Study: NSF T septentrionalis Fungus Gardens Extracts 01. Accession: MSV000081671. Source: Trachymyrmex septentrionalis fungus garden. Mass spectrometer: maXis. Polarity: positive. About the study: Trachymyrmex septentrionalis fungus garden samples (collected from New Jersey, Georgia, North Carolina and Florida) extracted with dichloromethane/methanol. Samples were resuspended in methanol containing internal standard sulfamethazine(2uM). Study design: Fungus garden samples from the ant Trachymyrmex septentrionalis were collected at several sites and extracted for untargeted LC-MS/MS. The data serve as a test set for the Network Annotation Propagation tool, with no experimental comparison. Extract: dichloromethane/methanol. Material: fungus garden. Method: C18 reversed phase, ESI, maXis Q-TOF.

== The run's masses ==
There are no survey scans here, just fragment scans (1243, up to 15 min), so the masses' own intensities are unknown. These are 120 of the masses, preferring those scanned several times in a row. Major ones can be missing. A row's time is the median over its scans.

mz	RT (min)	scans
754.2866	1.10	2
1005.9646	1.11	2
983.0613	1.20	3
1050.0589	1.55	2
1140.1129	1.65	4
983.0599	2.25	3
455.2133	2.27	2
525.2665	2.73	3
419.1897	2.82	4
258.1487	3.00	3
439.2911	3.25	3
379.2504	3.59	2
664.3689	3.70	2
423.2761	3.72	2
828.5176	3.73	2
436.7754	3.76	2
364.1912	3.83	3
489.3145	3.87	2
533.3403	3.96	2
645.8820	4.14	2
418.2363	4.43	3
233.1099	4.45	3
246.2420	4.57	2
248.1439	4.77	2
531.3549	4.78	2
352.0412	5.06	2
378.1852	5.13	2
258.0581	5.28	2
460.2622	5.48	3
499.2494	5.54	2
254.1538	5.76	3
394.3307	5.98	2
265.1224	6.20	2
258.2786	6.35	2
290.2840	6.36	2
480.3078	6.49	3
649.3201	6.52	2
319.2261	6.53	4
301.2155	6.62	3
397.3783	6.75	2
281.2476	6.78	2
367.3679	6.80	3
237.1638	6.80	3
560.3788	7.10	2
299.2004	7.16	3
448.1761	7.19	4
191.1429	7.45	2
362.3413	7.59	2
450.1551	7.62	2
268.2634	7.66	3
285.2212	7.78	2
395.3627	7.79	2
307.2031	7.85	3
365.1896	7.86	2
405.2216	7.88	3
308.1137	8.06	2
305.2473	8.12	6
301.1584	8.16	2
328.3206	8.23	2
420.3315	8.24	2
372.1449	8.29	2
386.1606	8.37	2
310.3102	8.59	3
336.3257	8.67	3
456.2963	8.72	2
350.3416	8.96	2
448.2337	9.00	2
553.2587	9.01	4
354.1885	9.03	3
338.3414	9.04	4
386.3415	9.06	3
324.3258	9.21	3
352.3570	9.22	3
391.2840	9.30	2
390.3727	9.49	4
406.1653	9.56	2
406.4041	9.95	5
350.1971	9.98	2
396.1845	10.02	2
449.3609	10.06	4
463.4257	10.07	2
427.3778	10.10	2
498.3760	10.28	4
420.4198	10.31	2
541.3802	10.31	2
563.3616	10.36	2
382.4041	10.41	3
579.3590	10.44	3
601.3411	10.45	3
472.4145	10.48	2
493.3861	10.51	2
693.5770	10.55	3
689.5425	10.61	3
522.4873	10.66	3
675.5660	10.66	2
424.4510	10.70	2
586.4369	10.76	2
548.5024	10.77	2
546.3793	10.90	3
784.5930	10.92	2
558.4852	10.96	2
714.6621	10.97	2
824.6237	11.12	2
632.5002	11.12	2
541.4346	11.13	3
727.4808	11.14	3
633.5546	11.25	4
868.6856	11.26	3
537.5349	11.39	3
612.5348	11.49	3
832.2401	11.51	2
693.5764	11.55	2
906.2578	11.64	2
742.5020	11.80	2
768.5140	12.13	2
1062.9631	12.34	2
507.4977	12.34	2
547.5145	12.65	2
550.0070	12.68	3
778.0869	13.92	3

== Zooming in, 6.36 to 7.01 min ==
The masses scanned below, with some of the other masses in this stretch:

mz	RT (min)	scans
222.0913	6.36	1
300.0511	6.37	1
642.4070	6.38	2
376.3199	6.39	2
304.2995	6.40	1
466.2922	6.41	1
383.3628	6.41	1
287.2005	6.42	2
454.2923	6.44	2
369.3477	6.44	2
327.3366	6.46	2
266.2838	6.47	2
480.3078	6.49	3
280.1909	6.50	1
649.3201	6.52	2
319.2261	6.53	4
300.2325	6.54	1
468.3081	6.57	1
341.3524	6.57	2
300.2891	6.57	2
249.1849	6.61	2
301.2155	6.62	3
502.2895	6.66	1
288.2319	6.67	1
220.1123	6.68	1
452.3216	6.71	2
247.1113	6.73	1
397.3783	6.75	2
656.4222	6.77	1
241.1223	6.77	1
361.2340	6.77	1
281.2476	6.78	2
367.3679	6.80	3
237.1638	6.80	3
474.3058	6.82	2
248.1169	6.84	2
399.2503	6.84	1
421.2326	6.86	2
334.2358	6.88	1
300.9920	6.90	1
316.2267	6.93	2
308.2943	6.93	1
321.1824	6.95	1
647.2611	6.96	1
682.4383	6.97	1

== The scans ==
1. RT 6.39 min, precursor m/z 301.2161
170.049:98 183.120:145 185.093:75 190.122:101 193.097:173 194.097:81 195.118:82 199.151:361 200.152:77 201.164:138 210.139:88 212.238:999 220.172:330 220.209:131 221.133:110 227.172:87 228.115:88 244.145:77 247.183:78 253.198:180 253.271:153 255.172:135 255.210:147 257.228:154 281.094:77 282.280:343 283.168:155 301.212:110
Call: Precursor loses CH2O2 to 255.210. Best ion formula, uncertain: C20H29O2+. Much of the strong signal is not assigned to this ion.

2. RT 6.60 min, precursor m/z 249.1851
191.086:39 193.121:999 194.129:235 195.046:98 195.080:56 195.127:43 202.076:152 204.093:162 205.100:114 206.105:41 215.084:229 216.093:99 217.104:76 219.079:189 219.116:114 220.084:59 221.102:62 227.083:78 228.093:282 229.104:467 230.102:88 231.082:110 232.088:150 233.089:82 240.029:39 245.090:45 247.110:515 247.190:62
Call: The ion is C16H25O2+. A better scan would help confirm this. Much of the strong signal is not assigned to this ion.

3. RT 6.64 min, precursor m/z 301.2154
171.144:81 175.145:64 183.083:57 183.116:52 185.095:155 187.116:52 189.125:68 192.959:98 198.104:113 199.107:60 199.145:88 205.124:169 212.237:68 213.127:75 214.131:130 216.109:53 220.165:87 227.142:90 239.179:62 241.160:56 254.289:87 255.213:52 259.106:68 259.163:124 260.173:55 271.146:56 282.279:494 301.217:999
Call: Best ion formula, uncertain: C20H29O2+.

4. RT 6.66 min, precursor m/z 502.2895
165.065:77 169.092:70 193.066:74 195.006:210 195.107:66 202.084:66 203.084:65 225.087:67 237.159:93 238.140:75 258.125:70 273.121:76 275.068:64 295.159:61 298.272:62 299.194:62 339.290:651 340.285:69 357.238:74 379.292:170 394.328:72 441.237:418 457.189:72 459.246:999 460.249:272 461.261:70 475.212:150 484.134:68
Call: Probably LPE 18:1, C23H46NO7P, as [M+Na]+.

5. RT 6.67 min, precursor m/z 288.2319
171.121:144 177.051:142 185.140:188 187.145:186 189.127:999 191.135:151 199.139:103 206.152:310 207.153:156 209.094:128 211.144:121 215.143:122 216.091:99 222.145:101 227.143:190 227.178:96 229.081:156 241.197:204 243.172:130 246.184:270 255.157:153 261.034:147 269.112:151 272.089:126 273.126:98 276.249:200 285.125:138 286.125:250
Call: Assigned product ions: 246.184 C16H24NO+, 189.127 C13H17O+. The ion is C19H30NO+. Much of the strong signal is not assigned to this ion.

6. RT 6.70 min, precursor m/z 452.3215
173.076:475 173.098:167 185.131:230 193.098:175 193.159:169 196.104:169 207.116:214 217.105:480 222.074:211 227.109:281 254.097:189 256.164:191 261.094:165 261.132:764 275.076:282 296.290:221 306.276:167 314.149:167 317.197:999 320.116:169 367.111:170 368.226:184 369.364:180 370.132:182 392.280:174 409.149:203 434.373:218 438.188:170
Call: Assigned product ions: 368.226 C16H34NO8+, 207.116 C16H15+, 193.159 C13H21O+. Best ion formula, uncertain: C22H46NO8+. Much of the strong signal is not assigned to this ion.

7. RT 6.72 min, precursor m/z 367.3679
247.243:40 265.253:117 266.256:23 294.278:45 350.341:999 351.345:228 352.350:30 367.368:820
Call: Fragments: 350.341 C23H44NO+, 294.278 C19H36NO+, 265.253 C18H33O+. C23H47N2O+; most likely C23H46N2O as [M+H]+. No structure assigned.

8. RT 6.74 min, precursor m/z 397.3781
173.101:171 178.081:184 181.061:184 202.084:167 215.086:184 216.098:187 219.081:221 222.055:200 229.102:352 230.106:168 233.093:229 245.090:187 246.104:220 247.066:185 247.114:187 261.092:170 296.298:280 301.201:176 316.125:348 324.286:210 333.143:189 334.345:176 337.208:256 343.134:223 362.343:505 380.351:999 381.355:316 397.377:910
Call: Precursor loses NH3 to 380.351. Best ion formula, uncertain: C24H49N2O2+. Much of the strong signal is not assigned to this ion.

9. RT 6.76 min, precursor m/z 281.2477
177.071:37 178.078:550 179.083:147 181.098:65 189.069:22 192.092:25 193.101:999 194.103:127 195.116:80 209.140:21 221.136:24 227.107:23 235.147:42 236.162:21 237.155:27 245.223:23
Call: Best ion formula, uncertain: C18H33O2+. A better scan would help confirm this. Much of the strong signal is not assigned to this ion.

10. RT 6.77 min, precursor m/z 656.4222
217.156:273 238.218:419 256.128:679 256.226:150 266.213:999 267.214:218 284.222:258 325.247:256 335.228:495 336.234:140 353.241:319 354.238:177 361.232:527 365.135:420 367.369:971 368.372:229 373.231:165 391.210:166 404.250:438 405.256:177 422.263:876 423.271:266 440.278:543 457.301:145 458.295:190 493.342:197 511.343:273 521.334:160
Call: C32H58N5O9+; most likely C32H57N5O9 as [M+H]+. No structure assigned.
Ranked candidates for C32H57N5O9 [M+H]+:
- Stephensiolide G, CCCCCCCCCCCC(=O)NC1C(=O)NC(CO)C(=O)NC(CO)C(=O)NC(C(C)C)C(=O)NC(C(C)C)C(=O)OC1C (0.18)
- other (0.82)

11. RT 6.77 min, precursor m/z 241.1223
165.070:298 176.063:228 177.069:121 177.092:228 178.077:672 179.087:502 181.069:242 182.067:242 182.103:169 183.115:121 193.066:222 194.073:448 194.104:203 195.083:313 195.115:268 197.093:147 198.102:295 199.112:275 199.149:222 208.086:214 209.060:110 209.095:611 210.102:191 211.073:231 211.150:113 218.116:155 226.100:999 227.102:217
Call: Precursor loses CH4O to 209.095, C2H2O to 199.112. Assigned ions: 209.095 C15H13O+, 199.112 C14H15O+, 177.069 C14H9+, 165.070 C13H9+. The ion is C16H17O2+.

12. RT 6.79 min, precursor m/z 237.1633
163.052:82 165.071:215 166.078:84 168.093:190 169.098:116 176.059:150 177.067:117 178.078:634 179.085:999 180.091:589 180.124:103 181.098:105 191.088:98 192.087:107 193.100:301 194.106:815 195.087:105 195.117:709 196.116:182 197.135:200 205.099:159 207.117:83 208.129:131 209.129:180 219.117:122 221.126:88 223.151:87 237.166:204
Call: Precursor loses C3H6 to 195.117. Assigned product ions: 195.117 C15H15+, 179.085 C14H11+. Best ion formula, uncertain: C18H21+.

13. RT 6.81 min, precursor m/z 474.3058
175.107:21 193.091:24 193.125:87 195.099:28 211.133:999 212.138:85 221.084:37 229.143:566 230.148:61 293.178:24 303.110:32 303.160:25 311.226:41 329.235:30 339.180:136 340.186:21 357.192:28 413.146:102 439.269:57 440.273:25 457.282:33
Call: The ion is C24H44NO8+.

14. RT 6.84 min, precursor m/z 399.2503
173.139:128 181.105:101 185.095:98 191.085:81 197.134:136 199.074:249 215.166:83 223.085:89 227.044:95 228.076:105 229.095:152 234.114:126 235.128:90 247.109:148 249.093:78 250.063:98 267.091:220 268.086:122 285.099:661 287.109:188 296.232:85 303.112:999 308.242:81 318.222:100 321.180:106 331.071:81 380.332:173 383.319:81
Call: Best ion formula, uncertain: C18H40O7P+. Much of the strong signal is not assigned to this ion.

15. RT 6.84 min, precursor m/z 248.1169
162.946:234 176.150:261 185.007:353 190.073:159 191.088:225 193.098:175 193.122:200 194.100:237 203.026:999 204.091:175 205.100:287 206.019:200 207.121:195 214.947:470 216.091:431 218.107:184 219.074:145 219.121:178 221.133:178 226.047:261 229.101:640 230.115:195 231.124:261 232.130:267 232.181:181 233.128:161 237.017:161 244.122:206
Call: Precursor loses CH2O to 218.107, CH4O to 216.091. Best ion formula, uncertain: C10H19ClN3O2+. A better scan would help confirm this. Much of the strong signal is not assigned to this ion.

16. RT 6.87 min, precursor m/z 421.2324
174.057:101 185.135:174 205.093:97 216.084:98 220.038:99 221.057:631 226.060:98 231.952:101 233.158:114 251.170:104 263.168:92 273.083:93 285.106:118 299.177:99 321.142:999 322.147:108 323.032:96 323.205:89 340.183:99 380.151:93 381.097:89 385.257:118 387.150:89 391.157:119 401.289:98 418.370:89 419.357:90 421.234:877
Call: [M+Na]+ of C18H39O7P; best candidate, uncertain: Tri(butoxyethyl)phosphate, CCCCOCCOP(=O)(OCCOCCCC)OCCOCCCC.

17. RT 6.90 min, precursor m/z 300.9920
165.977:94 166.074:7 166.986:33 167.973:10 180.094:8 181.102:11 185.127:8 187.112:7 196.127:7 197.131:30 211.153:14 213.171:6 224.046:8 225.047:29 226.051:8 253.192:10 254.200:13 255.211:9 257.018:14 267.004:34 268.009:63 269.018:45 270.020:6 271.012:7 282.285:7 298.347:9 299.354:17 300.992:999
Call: Precursor loses H2S to 267.004. The ion is C14H9N2S3+. A better scan would help confirm this.

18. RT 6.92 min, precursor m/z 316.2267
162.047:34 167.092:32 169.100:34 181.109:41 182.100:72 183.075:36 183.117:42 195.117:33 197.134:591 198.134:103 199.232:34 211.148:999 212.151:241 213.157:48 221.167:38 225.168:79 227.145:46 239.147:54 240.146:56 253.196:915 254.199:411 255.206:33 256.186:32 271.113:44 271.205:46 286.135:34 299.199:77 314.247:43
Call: The ion is C20H30NO2+. A better scan would help confirm this.

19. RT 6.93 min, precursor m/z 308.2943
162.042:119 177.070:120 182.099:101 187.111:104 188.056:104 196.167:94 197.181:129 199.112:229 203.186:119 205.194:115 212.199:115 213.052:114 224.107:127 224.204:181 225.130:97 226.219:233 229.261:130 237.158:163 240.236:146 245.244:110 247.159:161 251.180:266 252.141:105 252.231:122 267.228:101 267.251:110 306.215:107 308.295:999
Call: Precursor loses C4H8 to 252.231. Best ion formula, uncertain: C20H38NO+. A better scan would help confirm this. Much of the strong signal is not assigned to this ion.

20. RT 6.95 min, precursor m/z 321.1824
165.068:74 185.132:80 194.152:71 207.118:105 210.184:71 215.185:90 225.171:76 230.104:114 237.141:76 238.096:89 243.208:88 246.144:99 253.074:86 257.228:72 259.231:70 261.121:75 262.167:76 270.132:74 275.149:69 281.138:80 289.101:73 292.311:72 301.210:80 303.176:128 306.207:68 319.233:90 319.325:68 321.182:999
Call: The ion is C20H26NaO2+. Another ion of the same compound would help confirm this.

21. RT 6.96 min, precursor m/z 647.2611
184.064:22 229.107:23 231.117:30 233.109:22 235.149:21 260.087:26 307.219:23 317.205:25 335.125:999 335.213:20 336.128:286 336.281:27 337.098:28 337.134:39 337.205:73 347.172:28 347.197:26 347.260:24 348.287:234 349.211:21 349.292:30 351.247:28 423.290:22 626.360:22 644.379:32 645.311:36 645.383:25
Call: The ion is C38H40NaO8+.

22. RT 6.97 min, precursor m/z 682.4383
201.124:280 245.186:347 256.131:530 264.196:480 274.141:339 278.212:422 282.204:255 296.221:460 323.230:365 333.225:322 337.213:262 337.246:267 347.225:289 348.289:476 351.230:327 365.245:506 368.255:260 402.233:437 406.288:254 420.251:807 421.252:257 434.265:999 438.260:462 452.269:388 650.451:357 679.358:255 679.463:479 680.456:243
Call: Best ion formula, uncertain: C34H60N5O9+. A better scan would help confirm this.
Ranked candidates for C34H59N5O9 [M+H]+:
- Stephensiolide H, CCCCCCCC=CCCCC(=O)NC1C(=O)NC(CO)C(=O)NC(CO)C(=O)NC(C(C)C)C(=O)NC(C(C)CC)C(=O)OC1C (0.24)
- other (0.76)

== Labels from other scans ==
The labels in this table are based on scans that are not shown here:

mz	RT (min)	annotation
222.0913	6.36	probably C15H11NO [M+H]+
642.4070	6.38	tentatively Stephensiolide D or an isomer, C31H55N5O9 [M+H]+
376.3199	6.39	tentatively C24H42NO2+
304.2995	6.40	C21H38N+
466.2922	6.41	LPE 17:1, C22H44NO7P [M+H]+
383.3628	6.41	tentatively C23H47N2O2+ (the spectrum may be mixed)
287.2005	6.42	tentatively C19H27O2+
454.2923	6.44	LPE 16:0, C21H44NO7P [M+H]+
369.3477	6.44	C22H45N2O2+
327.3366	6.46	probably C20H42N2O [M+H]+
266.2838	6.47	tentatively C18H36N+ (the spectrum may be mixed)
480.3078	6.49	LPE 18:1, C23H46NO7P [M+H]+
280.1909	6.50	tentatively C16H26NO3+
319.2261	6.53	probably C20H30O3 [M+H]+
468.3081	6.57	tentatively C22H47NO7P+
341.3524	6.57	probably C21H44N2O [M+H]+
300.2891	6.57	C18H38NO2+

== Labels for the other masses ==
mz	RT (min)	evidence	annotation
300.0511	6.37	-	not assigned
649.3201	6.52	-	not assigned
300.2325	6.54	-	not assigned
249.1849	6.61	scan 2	probably C16H25O2+ (the spectrum may be mixed)
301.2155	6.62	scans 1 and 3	tentatively C20H29O2+ (the spectrum may be mixed)
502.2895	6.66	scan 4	likely LPE 18:1, C23H46NO7P [M+Na]+
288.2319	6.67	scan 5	probably C19H30NO+ (the spectrum may be mixed)
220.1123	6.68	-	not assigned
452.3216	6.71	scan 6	tentatively C22H46NO8+ (the spectrum may be mixed)
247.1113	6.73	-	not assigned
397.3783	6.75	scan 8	tentatively C24H49N2O2+ (the spectrum may be mixed)
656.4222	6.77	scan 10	probably C32H57N5O9 [M+H]+
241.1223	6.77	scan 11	probably C16H17O2+
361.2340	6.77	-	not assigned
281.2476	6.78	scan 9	tentatively C18H33O2+ (the spectrum may be mixed)
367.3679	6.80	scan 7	probably C23H46N2O [M+H]+
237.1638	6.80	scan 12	tentatively C18H21+
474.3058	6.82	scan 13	C24H44NO8+
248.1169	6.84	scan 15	tentatively C10H19ClN3O2+ (the spectrum may be mixed)
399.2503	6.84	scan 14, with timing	probably [M+H]+ of the molecule that gives 421.2326 (tentatively Tri(butoxyethyl)phosphate), usually a lab contaminant
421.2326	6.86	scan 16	tentatively Tri(butoxyethyl)phosphate, C18H39O7P [M+Na]+, usually a lab contaminant
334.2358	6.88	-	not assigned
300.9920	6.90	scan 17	probably C14H9N2S3+
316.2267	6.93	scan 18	probably C20H30NO2+
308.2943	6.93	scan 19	tentatively C20H38NO+ (the spectrum may be mixed)
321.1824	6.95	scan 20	probably C20H26NaO2+
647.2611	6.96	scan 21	C38H40NaO8+
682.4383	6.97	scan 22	tentatively C34H60N5O9+

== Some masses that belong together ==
- At 6.86 min, 2 masses probably come from one molecule, tentatively Tri(butoxyethyl)phosphate (C18H39O7P), usually a lab contaminant: 421.2326 [M+Na]+ and 399.2503 [M+H]+.